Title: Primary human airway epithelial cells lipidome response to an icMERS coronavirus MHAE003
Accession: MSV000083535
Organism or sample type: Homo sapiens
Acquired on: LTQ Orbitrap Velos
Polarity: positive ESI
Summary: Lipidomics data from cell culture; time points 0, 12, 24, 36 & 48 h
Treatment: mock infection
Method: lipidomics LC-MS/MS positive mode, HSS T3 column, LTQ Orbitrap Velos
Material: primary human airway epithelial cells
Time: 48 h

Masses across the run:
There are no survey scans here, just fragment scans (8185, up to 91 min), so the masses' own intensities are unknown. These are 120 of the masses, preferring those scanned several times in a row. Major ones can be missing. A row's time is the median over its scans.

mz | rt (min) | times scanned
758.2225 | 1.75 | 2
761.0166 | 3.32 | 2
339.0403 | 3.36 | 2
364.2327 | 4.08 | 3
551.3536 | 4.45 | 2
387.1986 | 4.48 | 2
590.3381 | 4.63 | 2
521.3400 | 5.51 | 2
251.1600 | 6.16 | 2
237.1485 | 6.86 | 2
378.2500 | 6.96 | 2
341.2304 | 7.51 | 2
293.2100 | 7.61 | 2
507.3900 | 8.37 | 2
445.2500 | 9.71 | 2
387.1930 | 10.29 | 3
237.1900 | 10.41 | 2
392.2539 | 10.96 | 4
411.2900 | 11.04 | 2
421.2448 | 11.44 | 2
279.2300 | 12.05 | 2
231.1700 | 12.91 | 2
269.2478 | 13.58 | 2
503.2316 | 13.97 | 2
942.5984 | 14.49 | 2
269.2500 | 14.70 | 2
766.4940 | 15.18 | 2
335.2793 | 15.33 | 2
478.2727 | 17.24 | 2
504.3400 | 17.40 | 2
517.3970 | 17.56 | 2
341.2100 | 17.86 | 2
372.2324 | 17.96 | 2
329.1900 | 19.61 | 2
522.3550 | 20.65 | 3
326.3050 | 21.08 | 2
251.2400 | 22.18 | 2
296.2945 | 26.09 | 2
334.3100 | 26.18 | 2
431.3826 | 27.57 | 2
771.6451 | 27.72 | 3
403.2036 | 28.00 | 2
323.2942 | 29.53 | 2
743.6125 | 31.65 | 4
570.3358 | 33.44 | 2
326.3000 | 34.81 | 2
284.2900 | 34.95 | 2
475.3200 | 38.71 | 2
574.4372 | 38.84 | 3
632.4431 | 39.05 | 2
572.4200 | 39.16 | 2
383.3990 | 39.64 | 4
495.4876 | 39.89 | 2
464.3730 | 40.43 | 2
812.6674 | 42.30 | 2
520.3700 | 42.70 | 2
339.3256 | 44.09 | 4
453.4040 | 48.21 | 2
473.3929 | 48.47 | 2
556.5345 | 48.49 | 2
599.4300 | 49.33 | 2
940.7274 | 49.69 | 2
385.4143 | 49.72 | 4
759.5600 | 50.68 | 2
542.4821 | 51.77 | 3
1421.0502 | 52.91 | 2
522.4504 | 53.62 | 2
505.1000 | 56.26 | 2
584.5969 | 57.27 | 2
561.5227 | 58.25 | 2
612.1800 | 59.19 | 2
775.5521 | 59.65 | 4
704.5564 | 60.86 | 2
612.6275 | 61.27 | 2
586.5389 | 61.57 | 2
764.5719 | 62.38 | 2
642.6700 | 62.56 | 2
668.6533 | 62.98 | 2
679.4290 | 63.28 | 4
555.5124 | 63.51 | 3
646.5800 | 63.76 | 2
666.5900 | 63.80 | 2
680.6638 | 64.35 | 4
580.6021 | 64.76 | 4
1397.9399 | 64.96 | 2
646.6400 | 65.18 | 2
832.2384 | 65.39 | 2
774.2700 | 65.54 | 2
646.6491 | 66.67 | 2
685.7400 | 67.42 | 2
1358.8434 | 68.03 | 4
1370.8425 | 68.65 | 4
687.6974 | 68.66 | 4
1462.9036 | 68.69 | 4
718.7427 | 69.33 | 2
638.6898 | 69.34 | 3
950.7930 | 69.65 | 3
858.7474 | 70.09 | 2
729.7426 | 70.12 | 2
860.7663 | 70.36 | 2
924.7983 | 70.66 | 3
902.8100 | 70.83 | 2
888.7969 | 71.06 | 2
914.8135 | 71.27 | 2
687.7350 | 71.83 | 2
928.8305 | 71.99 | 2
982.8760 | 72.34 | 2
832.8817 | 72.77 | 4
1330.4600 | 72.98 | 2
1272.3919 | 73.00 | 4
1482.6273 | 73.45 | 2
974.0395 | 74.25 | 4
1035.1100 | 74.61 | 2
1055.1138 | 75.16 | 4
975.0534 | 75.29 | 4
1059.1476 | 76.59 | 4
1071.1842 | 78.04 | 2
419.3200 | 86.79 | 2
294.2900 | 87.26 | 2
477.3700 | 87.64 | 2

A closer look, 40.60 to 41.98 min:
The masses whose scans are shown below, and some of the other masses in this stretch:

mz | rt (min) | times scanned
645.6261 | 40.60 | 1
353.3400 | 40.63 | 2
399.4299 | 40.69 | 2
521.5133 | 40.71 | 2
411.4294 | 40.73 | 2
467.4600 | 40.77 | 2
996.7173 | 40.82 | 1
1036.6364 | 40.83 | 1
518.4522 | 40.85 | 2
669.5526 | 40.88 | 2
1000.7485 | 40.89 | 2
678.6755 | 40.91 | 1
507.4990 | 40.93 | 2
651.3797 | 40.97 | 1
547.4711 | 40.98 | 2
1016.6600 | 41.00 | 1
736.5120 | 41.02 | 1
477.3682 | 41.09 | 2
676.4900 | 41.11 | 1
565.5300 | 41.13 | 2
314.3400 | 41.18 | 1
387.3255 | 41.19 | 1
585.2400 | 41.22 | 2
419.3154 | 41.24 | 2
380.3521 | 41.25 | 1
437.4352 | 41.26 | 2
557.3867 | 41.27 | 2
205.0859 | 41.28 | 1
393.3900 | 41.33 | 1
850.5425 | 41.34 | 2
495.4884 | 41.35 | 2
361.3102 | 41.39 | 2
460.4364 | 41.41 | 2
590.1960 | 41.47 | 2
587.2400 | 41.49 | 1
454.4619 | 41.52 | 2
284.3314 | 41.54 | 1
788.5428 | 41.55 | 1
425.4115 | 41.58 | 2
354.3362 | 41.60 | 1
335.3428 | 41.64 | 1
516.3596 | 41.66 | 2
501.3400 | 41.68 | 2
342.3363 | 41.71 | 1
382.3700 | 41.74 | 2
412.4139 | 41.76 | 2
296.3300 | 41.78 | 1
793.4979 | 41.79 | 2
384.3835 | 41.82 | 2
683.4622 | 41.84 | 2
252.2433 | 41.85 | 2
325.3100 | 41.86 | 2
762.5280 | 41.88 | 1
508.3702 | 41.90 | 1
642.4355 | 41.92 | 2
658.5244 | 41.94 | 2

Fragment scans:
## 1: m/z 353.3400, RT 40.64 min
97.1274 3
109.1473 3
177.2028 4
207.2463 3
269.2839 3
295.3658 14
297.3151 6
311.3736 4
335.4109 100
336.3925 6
Ion formula C23H45O2+; adduct and structure open. This scan alone may not settle the call. Some main peaks are unassigned, so the spectrum may be mixed.

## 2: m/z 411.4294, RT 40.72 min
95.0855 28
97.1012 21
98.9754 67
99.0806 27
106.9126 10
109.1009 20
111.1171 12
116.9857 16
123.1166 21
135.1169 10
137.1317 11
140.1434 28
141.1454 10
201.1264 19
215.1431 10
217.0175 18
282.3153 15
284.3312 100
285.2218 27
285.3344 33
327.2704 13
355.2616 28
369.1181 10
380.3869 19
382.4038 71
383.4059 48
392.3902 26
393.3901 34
Losses from the precursor: CH5N to 380.3869. Low-mass fragments fit 140.1434 C9H18N+, 137.1317 C10H17+, 135.1169 C10H15+, 123.1166 C9H15+, 111.1171 C8H15+, 109.1009 C8H13+, 97.1012 C7H13+, 95.0855 C7H11+.

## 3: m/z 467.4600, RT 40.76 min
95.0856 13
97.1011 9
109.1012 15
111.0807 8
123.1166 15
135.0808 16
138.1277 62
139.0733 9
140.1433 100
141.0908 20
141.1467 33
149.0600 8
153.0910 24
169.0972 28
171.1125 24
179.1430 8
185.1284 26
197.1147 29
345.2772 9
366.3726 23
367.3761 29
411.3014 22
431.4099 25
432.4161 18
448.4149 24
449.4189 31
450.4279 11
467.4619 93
Low-mass fragments fit 140.1433 C9H18N+, 138.1277 C9H16N+, 135.0808 C9H11O+, 123.1166 C9H15+, 111.0807 C7H11O+, 109.1012 C8H13+, 97.1011 C7H13+, 95.0856 C7H11+.

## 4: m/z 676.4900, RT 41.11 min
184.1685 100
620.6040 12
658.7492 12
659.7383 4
C36H71NO8P+; most likely C36H70NO8P as [M+H]+. No structure assigned. This scan alone may not settle the call.
Assigned peaks: m/z 184.1685 C11H22NO+

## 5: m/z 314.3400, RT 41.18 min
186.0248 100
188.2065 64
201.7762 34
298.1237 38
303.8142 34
Best ion formula, uncertain: C20H44NO+. This scan alone may not settle the call. Some main peaks are unassigned, so the spectrum may be mixed.

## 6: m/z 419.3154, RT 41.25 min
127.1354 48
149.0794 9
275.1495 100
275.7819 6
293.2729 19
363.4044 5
Ion formula C26H43O4+; adduct and structure open. This scan alone may not settle the call. Some main peaks are unassigned, so the spectrum may be mixed.

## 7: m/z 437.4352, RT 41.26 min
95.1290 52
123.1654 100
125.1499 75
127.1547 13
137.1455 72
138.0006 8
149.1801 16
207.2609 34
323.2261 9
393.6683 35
Ion formula C29H57O2+; adduct and structure open. This scan alone may not settle the call. Some main peaks are unassigned, so the spectrum may be mixed.

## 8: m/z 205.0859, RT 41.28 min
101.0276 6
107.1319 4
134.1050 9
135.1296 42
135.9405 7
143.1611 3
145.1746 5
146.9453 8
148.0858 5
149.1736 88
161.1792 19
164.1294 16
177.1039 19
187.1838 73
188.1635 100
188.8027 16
Best ion formula, uncertain: C12H13O3+. This scan alone may not settle the call. Some main peaks are unassigned, so the spectrum may be mixed.

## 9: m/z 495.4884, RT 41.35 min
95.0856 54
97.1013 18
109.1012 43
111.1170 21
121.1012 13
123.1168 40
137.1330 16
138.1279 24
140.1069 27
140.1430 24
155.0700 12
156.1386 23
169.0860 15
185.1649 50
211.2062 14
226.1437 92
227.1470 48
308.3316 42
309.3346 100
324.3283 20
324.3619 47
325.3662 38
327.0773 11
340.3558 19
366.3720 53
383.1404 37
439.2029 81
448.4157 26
Low-mass fragments fit 156.1386 C9H18NO+, 140.1430 C9H18N+, 138.1279 C9H16N+, 137.1330 C10H17+, 123.1168 C9H15+, 121.1012 C9H13+, 111.1170 C8H15+, 109.1012 C8H13+, 97.1013 C7H13+, 95.0856 C7H11+.

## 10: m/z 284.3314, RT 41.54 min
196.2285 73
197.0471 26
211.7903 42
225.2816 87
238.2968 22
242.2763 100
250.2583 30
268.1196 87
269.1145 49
Best ion formula, uncertain: C19H42N+. This scan alone may not settle the call. Some main peaks are unassigned, so the spectrum may be mixed.

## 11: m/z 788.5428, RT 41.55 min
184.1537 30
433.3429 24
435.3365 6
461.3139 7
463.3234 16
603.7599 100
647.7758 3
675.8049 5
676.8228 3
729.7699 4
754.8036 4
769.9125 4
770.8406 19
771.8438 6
Best ion formula, uncertain: C42H79NO10P+. Some main peaks are unassigned, so the spectrum may be mixed.

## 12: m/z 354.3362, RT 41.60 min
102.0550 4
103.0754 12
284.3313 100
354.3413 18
C22H44NO2+; most likely C22H43NO2 as [M+H]+. No structure assigned.
Assigned peaks: m/z 103.0754 C5H11O2+; m/z 284.3313 C19H42N+ (loss of C3H2O2)

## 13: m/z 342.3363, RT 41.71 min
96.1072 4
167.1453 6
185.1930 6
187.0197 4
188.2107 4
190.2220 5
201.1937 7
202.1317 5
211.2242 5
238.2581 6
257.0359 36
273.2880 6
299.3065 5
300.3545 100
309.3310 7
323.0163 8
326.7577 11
Best ion formula, uncertain: C21H44NO2+. This scan alone may not settle the call. Some main peaks are unassigned, so the spectrum may be mixed.

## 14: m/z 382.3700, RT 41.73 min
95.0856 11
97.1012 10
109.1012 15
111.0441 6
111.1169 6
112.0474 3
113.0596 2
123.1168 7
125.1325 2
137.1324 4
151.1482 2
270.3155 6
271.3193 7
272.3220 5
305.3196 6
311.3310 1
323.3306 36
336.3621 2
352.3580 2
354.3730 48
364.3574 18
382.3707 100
Low-mass fragments fit 137.1324 C10H17+, 123.1168 C9H15+, 111.1169 C8H15+, 109.1012 C8H13+, 97.1012 C7H13+, 95.0856 C7H11+.

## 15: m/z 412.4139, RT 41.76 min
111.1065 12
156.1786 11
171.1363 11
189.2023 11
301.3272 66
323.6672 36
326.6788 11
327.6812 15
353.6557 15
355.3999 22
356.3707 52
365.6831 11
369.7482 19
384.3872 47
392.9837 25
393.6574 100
Best ion formula, uncertain: C26H54NO2+. Some main peaks are unassigned, so the spectrum may be mixed.

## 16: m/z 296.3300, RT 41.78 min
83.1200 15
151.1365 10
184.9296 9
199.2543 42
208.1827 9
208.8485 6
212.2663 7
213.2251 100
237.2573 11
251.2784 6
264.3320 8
Best ion formula, uncertain: C20H42N+. Some main peaks are unassigned, so the spectrum may be mixed.

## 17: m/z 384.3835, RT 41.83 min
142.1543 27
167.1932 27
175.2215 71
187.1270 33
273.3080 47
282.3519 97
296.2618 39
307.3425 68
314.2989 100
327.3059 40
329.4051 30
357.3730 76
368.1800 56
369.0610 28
Ion formula C24H50NO2+; adduct and structure open. Some main peaks are unassigned, so the spectrum may be mixed.

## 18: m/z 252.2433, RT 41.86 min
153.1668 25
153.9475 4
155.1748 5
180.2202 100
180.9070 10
Ion formula C15H30N3+; adduct and structure open. This scan alone may not settle the call. Some main peaks are unassigned, so the spectrum may be mixed.

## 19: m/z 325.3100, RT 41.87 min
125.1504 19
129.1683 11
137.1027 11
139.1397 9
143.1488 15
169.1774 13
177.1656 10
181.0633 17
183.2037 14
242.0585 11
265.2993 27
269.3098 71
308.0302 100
Ion formula C21H41O2+; adduct and structure open. This scan alone may not settle the call. Some main peaks are unassigned, so the spectrum may be mixed.

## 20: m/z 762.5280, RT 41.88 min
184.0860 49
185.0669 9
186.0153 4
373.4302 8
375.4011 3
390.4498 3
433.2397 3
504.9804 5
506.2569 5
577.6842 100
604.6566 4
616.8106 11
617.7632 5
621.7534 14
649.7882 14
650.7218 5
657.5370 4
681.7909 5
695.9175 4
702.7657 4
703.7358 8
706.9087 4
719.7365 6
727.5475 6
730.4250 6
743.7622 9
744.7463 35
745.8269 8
Best ion formula, uncertain: C40H77NO10P+. This scan alone may not settle the call. Some main peaks are unassigned, so the spectrum may be mixed.

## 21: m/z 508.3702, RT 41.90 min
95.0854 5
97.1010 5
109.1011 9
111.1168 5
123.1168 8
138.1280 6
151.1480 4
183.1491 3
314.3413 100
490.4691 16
Low-mass fragments fit 138.1280 C9H16N+, 123.1168 C9H15+, 109.1011 C8H13+, 95.0854 C7H11+.

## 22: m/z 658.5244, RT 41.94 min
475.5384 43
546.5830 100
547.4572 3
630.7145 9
Likely inorganic or metal-containing ion. This scan alone may not settle the call.

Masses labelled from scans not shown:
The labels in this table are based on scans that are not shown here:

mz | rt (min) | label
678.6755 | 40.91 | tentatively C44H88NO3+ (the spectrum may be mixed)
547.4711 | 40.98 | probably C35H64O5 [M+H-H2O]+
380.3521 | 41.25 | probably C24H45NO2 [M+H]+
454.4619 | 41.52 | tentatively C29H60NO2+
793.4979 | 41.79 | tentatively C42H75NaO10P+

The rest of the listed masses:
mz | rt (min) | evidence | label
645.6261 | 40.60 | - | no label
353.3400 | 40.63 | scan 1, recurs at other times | probably C23H45O2+ (the spectrum may be mixed) (perhaps background, or a peak's tail)
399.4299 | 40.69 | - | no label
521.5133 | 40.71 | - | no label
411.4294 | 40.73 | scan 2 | no label
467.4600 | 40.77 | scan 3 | no label
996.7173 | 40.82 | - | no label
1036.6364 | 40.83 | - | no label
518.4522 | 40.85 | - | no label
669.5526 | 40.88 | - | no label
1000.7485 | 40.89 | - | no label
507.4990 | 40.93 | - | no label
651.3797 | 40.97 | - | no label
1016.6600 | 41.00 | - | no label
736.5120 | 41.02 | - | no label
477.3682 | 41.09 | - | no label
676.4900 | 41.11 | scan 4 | probably C36H70NO8P [M+H]+
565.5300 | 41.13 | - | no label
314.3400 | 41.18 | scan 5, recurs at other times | tentatively C20H44NO+ (the spectrum may be mixed) (perhaps background, or a peak's tail)
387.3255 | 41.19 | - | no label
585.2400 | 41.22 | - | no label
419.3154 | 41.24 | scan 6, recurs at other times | probably C26H43O4+ (the spectrum may be mixed) (perhaps background, or a peak's tail)
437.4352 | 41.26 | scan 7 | probably C29H57O2+ (the spectrum may be mixed)
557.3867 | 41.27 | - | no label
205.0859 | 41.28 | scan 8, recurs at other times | tentatively C12H13O3+ (the spectrum may be mixed) (perhaps background, or a peak's tail)
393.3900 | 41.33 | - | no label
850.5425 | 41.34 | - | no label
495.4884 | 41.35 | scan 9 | no label
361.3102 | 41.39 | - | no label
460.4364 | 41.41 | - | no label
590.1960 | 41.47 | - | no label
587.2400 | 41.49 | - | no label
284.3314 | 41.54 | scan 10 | tentatively C19H42N+ (the spectrum may be mixed)
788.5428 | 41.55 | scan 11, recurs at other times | tentatively C42H79NO10P+ (the spectrum may be mixed) (perhaps background, or a peak's tail)
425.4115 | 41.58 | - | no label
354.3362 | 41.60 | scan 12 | probably C22H43NO2 [M+H]+
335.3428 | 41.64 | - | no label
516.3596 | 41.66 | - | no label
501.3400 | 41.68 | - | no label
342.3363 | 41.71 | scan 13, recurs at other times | tentatively C21H44NO2+ (the spectrum may be mixed) (perhaps background, or a peak's tail)
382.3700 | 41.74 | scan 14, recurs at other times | no label (perhaps background, or a peak's tail)
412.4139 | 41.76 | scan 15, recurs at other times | tentatively C26H54NO2+ (the spectrum may be mixed) (perhaps background, or a peak's tail)
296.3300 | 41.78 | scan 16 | tentatively C20H42N+ (the spectrum may be mixed)
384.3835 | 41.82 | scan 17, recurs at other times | probably C24H50NO2+ (the spectrum may be mixed) (perhaps background, or a peak's tail)
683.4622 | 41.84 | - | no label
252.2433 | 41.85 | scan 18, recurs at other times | probably C15H30N3+ (the spectrum may be mixed) (perhaps background, or a peak's tail)
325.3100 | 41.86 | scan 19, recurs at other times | probably C21H41O2+ (the spectrum may be mixed) (perhaps background, or a peak's tail)
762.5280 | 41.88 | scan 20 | tentatively C40H77NO10P+ (the spectrum may be mixed)
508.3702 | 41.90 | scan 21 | no label
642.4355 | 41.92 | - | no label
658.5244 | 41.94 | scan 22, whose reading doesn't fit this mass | no label